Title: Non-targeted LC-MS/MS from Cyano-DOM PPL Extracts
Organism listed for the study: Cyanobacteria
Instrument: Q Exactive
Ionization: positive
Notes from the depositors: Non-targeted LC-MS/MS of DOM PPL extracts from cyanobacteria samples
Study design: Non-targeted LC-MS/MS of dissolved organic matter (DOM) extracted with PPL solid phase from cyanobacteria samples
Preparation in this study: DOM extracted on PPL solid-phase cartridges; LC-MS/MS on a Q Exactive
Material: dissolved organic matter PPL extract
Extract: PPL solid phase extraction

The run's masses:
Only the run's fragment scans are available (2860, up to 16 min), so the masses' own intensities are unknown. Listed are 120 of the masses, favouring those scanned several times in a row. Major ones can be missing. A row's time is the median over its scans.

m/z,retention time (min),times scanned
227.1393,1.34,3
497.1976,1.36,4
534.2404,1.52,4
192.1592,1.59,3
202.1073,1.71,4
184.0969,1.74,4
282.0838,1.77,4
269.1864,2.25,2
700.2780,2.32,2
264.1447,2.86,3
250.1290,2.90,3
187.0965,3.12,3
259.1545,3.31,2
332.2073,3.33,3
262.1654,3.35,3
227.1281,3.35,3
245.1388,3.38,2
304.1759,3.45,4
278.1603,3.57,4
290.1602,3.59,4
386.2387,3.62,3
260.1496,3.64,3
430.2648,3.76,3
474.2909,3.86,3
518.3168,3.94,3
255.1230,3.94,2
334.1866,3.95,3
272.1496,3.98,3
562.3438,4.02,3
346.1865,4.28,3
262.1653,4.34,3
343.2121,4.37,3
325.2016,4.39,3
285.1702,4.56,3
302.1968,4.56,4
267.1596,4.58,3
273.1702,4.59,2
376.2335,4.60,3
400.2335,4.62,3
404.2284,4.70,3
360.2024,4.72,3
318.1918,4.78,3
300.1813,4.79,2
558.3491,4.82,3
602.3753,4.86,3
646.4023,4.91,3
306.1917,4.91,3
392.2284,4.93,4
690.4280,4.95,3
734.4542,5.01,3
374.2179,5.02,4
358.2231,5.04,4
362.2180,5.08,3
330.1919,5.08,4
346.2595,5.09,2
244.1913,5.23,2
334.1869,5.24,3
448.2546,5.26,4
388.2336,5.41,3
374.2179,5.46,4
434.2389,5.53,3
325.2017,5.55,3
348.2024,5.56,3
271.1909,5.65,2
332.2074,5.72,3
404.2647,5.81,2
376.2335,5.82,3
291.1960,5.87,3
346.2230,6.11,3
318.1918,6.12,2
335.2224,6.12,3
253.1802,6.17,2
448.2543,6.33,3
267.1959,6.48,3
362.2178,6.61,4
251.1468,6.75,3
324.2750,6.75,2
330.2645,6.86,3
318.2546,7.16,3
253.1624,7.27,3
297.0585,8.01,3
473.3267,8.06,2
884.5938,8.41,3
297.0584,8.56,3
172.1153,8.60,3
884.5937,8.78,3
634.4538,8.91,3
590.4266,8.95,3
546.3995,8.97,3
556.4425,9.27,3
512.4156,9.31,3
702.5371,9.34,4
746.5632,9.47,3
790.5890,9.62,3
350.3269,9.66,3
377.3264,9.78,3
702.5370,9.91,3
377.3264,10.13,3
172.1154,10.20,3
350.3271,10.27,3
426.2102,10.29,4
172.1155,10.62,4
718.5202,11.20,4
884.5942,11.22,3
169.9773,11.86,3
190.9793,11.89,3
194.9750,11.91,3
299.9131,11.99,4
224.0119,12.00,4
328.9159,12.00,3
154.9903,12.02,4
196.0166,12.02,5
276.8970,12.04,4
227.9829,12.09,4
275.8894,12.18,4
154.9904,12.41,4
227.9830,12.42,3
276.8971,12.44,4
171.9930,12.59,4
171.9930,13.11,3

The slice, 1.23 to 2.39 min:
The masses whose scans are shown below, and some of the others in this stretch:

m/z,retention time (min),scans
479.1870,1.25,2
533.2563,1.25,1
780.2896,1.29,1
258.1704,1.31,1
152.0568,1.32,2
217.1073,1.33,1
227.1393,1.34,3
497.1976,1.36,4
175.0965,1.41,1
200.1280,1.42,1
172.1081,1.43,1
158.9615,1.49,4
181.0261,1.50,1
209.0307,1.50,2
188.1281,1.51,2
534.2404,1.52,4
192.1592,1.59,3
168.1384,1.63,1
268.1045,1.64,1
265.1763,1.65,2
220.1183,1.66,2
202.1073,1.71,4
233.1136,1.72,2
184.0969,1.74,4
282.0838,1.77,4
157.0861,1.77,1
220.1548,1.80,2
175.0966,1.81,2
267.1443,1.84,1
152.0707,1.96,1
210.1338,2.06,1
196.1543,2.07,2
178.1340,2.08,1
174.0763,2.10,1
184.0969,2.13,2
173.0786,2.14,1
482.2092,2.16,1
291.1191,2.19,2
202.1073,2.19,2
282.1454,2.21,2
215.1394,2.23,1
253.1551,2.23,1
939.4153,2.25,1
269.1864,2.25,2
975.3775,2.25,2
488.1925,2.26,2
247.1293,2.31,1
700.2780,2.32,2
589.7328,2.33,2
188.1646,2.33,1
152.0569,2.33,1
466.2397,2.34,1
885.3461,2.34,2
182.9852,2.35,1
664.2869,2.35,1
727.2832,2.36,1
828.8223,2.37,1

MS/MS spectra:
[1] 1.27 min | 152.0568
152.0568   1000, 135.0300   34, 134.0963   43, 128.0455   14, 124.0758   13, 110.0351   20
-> Ion formula C5H6N5O+; adduct and structure open.

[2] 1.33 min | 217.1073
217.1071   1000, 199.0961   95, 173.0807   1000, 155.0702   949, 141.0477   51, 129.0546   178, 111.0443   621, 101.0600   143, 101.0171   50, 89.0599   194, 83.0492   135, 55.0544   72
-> Tentatively Lactone G (AA-DEG), O=C1CCCCC(=O)OCCOCCO1 or a related isomer (C10H16O5, [M+H]+). Estimated probability 0.62.
Peak assignments: m/z 217.1071 C10H17O5+ (precursor) | m/z 199.0961 C10H15O4+ loss of H2O | m/z 173.0807 C8H13O4+ loss of C2H4O | m/z 155.0702 C8H11O3+ loss of C2H6O2 | m/z 129.0546 C6H9O3+ loss of C4H8O2 | m/z 111.0443 C6H7O2+ | m/z 101.0600 C5H9O2+ | m/z 89.0599 C4H9O2+ | m/z 83.0492 C5H7O+ | m/z 55.0544 C4H7+
Chance of each structure for C10H16O5 [M+H]+: 31% Lactone G (AA-DEG), O=C1CCCCC(=O)OCCOCCO1 | 69% not listed

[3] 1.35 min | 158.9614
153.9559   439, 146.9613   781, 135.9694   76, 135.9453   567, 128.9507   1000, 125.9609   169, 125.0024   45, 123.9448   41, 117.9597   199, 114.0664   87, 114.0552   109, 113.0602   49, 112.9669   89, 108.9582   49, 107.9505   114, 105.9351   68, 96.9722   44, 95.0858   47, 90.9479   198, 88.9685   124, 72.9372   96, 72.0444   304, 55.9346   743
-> Likely salt cluster ion. Estimated probability 0.80.

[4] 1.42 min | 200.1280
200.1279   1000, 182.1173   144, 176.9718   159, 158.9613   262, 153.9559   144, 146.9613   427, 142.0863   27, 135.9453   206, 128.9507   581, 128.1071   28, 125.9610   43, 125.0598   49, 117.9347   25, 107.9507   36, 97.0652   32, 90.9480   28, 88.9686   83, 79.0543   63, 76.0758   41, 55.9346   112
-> Best ion formula, uncertain: C10H18NO3+. A better scan would help confirm this. Some main peaks are unassigned, so the spectrum may be mixed.

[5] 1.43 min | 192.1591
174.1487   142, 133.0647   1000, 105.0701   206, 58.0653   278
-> Ion formula C9H22NO3+; adduct and structure open.

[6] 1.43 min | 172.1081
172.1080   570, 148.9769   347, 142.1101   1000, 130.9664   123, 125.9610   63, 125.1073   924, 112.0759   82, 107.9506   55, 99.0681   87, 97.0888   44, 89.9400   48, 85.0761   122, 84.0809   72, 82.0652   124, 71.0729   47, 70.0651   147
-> Best ion formula, uncertain: C7H14N3O2+.

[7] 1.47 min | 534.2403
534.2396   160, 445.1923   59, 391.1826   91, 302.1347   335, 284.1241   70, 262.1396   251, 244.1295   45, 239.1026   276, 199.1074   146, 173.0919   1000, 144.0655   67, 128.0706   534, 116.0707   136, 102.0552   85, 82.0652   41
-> By mass alone: 173.0919 C7H13N2O3+, 144.0655 C6H10NO3+, 116.0707 C5H10NO2+, 102.0552 C4H8NO2+.

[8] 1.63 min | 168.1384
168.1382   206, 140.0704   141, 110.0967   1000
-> Ion C10H18NO+, likely [M+H]+ of C10H17NO; structure open. Estimated probability 0.88.
Peak assignments: m/z 168.1382 C10H18NO+ (precursor) | m/z 110.0967 C7H12N+ loss of C3H6O

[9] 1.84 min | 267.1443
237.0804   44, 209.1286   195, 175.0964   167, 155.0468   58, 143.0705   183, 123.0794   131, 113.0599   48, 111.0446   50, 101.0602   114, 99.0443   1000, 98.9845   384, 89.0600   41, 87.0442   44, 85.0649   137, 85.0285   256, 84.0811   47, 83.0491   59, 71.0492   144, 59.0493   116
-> Ion C11H23O7+, likely [M+H]+ of C11H22O7; structure open. Estimated probability 0.78.
Peak assignments: m/z 175.0964 C8H15O4+ loss of C3H8O3 | m/z 143.0705 C7H11O3+ | m/z 113.0599 C6H9O2+ | m/z 111.0446 C6H7O2+ | m/z 101.0602 C5H9O2+ | m/z 99.0443 C5H7O2+ | m/z 89.0600 C4H9O2+ | m/z 87.0442 C4H7O2+ | m/z 85.0649 C5H9O+ | m/z 85.0285 C4H5O2+ | m/z 83.0491 C5H7O+ | m/z 71.0492 C4H7O+ | m/z 59.0493 C3H7O+

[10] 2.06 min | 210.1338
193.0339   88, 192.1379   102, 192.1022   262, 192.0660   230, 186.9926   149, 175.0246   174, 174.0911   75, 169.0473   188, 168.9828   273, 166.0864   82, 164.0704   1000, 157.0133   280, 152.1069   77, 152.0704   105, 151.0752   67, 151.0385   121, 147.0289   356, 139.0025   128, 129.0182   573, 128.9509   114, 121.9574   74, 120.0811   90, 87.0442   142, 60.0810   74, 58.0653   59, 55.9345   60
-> Best ion formula, uncertain: C8H20NO5+. Another ion of the same compound would help confirm this. Some main peaks are unassigned, so the spectrum may be mixed.

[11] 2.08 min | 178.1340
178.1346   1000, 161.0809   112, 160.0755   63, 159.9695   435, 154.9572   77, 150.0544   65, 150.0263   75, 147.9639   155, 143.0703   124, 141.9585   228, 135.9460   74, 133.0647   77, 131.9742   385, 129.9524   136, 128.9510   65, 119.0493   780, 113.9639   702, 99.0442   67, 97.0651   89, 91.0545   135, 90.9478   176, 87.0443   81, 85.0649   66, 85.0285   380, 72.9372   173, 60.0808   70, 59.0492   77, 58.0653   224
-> Best ion formula, uncertain: C10H16N3+.

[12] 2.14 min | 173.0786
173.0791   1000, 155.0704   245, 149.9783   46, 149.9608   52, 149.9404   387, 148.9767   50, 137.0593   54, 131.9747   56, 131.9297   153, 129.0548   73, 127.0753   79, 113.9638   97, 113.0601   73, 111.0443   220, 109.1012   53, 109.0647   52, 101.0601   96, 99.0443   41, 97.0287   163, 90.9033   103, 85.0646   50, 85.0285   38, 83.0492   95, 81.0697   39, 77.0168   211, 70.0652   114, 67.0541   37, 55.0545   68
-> By mass alone: 129.0548 C6H9O3+, 101.0601 C5H9O2+, 99.0443 C5H7O2+, 97.0287 C5H5O2+, 70.0652 C4H8N+. Often a marker: 70.0652 (proline immonium); isomers are possible.

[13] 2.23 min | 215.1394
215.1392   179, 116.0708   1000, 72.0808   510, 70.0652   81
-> Likely Valylproline, CC(C)C(N)C(=O)N1CCCC1C(=O)O or a close isomer (C10H18N2O3, [M+H]+). Estimated probability 0.77. Likely class: Carboxylic acids and derivatives.
Peak assignments: m/z 215.1392 C10H19N2O3+ (precursor) | m/z 116.0708 C5H10NO2+ loss of C5H9NO | m/z 72.0808 C4H10N+ | m/z 70.0652 C4H8N+

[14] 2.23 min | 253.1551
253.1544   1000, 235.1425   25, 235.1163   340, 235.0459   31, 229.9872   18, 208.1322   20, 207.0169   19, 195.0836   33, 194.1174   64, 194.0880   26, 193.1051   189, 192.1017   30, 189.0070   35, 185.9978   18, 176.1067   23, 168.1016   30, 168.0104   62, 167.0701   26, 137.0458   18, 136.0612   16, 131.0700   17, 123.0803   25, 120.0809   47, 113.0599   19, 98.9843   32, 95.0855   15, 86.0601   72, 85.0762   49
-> Best ion formula, uncertain: C13H21N2O3+. Another ion of the same compound would help confirm this.

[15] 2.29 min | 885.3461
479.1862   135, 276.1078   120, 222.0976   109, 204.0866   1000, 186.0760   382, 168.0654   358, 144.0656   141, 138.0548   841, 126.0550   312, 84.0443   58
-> By mass alone: 144.0656 C6H10NO3+, 126.0550 C6H8NO2+, 84.0443 C4H6NO+.

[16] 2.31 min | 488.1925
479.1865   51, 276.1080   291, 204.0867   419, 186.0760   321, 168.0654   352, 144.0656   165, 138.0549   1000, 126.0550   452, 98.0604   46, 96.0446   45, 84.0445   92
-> Candidate ion formulas, none certain: C25H30NO9+ 0.85. If C25H30NO9+: fragment formulas: 276.1080 C11H18NO7+, 204.0867 C8H14NO5+, 186.0760 C8H12NO4+, 168.0654 C8H10NO3+.

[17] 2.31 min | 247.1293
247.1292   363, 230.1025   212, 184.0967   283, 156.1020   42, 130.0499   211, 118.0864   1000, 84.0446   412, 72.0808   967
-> [M+H]+ of C10H18N2O5, probably gamma-glutamylvaline, CC(C)C(NC(=O)CCC(N)C(=O)O)C(=O)O. Estimated probability 0.71. Likely class: Carboxylic acids and derivatives.
Peak assignments: m/z 247.1292 C10H19N2O5+ (precursor) | m/z 230.1025 C10H16NO5+ loss of NH3 | m/z 184.0967 C9H14NO3+ loss of CH5NO2 | m/z 156.1020 C8H14NO2+ loss of C2H5NO3 | m/z 130.0499 C5H8NO3+ | m/z 118.0864 C5H12NO2+ | m/z 84.0446 C4H6NO+ | m/z 72.0808 C4H10N+ valine immonium
Chance of each structure for C10H18N2O5 [M+H]+: 71% gamma-glutamylvaline, CC(C)C(NC(=O)CCC(N)C(=O)O)C(=O)O | 4% 2-amino-5-[[(1S)-1-carboxybutyl]amino]-5-oxopentanoic acid, CCCC(NC(=O)CCC(N)C(=O)O)C(=O)O | 25% not listed

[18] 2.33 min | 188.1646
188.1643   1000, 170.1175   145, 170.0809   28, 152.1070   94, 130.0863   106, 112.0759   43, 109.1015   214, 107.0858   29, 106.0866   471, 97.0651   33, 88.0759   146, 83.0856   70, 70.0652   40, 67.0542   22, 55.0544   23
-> Ion C10H22NO2+, likely [M+H]+ of C10H21NO2; structure open. Estimated probability 0.85.
Peak assignments: m/z 188.1643 C10H22NO2+ (precursor) | m/z 130.0863 C6H12NO2+ loss of C4H10 | m/z 109.1015 C8H13+ | m/z 107.0858 C8H11+ | m/z 106.0866 C4H12NO2+ loss of C6H10 | m/z 97.0651 C6H9O+ | m/z 88.0759 C4H10NO+ | m/z 83.0856 C6H11+ | m/z 70.0652 C4H8N+ | m/z 67.0542 C5H7+ | m/z 55.0544 C4H7+
Chance of each structure for C10H21NO2 [M+H]+: 15% Cyclohexyldiethanolamine, OCCN(CCO)C1CCCCC1 | 85% not listed

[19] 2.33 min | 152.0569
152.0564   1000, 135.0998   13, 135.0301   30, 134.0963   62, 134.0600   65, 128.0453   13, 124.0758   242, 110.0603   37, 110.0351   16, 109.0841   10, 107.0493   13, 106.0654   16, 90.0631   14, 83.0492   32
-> Ion formula C5H6N5O+; adduct and structure open.

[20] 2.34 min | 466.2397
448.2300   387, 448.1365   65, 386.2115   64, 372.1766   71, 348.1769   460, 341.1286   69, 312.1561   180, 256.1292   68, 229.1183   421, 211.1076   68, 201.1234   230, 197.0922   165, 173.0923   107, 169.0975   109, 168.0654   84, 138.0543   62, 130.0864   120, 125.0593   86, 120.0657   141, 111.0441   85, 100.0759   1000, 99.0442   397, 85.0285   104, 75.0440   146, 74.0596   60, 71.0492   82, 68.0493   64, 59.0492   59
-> Losses from the precursor: H2O to 448.2300. Candidate ion formulas, none certain: C19H36N3O10+ 0.55. The first would be C19H35N3O10 as [M+H]+. If C19H36N3O10+: fragments: 448.2300 C19H34N3O9+, 372.1766 C16H26N3O7+, 348.1769 C14H26N3O7+, 256.1292 C11H18N3O4+, 229.1183 C10H17N2O4+, 211.1076 C10H15N2O3+, 201.1234 C9H17N2O3+, 197.0922 C9H13N2O3+, 173.0923 C7H13N2O3+, 169.0975 C8H13N2O2+, 168.0654 C8H10NO3+, 138.0543 C7H8NO2+, 130.0864 C6H12NO2+, 125.0593 C7H9O2+, 120.0657 C4H10NO3+, 111.0441 C6H7O2+, 100.0759 C5H10NO+, 99.0442 C5H7O2+, 85.0285 C4H5O2+, 75.0440 C3H7O2+, 74.0596 C3H8NO+, 71.0492 C4H7O+, 68.0493 C4H6N+, 59.0492 C3H7O+.

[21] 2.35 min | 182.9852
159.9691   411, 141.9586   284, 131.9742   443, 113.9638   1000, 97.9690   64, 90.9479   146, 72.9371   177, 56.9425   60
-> Likely inorganic or metal-containing ion. Estimated probability 0.80.

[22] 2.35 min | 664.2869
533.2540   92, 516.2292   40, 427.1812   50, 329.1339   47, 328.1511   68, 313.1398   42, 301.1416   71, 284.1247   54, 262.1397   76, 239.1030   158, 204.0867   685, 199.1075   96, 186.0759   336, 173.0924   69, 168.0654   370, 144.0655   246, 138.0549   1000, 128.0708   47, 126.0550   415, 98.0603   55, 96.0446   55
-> By mass alone: 173.0924 C7H13N2O3+, 144.0655 C6H10NO3+, 126.0550 C6H8NO2+, 98.0603 C5H8NO+, 96.0446 C5H6NO+.

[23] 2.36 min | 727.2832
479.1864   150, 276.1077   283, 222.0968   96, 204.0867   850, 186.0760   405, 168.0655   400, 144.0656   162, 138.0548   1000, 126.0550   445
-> By mass alone: 144.0656 C6H10NO3+, 126.0550 C6H8NO2+.

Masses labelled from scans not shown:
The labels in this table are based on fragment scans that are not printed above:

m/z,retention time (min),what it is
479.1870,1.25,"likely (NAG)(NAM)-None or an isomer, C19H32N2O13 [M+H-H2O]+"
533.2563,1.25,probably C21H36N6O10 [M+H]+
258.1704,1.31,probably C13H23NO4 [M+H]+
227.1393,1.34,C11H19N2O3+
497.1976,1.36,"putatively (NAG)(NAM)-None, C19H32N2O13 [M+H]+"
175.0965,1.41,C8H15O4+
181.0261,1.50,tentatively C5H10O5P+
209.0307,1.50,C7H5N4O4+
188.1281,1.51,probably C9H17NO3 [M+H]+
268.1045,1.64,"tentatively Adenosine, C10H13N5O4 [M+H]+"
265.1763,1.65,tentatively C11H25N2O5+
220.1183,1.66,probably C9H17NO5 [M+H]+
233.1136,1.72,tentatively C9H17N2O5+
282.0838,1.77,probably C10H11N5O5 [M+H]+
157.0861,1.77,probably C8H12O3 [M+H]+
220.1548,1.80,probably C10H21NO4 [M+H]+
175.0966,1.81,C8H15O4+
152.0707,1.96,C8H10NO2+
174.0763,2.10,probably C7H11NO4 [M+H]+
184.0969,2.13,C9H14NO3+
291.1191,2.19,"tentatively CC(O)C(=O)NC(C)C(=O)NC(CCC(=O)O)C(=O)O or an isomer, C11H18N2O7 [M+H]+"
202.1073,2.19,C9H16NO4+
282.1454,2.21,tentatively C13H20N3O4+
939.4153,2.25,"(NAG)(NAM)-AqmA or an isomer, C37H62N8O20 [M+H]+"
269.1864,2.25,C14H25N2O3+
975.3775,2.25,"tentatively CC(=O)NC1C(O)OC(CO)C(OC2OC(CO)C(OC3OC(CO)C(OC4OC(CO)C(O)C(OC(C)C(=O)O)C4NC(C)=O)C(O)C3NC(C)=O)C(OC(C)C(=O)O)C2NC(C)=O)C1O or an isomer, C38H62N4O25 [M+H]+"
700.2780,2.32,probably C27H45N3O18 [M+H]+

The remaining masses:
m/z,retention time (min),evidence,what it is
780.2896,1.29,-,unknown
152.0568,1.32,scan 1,probably C5H6N5O+
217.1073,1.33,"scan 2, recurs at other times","tentatively Lactone G (AA-DEG) or an isomer, C10H16O5 [M+H]+, usually a lab contaminant (perhaps background, or a peak's tail)"
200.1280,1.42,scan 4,tentatively C10H18NO3+ (the spectrum may be mixed)
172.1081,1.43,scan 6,tentatively C7H14N3O2+
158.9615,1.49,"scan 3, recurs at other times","probably a salt cluster ion (perhaps background, or a peak's tail)"
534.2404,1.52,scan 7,unknown
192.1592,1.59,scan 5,probably C9H22NO3+
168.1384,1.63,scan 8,probably C10H17NO [M+H]+
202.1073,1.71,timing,probably [M+H-H2O]+ of the molecule that gives 220.1183 (C9H17NO5)
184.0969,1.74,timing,probably [M+H-2H2O]+ of the molecule that gives 220.1183 (C9H17NO5)
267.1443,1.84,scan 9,probably C11H22O7 [M+H]+
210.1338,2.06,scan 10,tentatively C8H20NO5+ (the spectrum may be mixed)
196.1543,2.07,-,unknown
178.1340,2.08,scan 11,tentatively C10H16N3+
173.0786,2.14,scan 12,unknown
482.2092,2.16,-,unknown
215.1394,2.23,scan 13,"likely Valylproline or an isomer, C10H18N2O3 [M+H]+"
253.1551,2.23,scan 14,tentatively C13H21N2O3+
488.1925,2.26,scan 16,unknown
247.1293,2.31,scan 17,"likely gamma-glutamylvaline, C10H18N2O5 [M+H]+"
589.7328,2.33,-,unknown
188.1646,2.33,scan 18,probably C10H21NO2 [M+H]+
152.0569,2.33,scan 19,probably C5H6N5O+
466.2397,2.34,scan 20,unknown
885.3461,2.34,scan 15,unknown
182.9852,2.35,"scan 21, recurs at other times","probably an inorganic or metal-containing ion (perhaps background, or a peak's tail)"
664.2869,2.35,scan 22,unknown
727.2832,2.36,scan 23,unknown
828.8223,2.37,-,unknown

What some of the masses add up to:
- At 1.66 min, 3 masses probably come from one molecule, C9H17NO5: 220.1183 [M+H]+, 202.1073 [M+H-H2O]+ and 184.0969 [M+H-2H2O]+.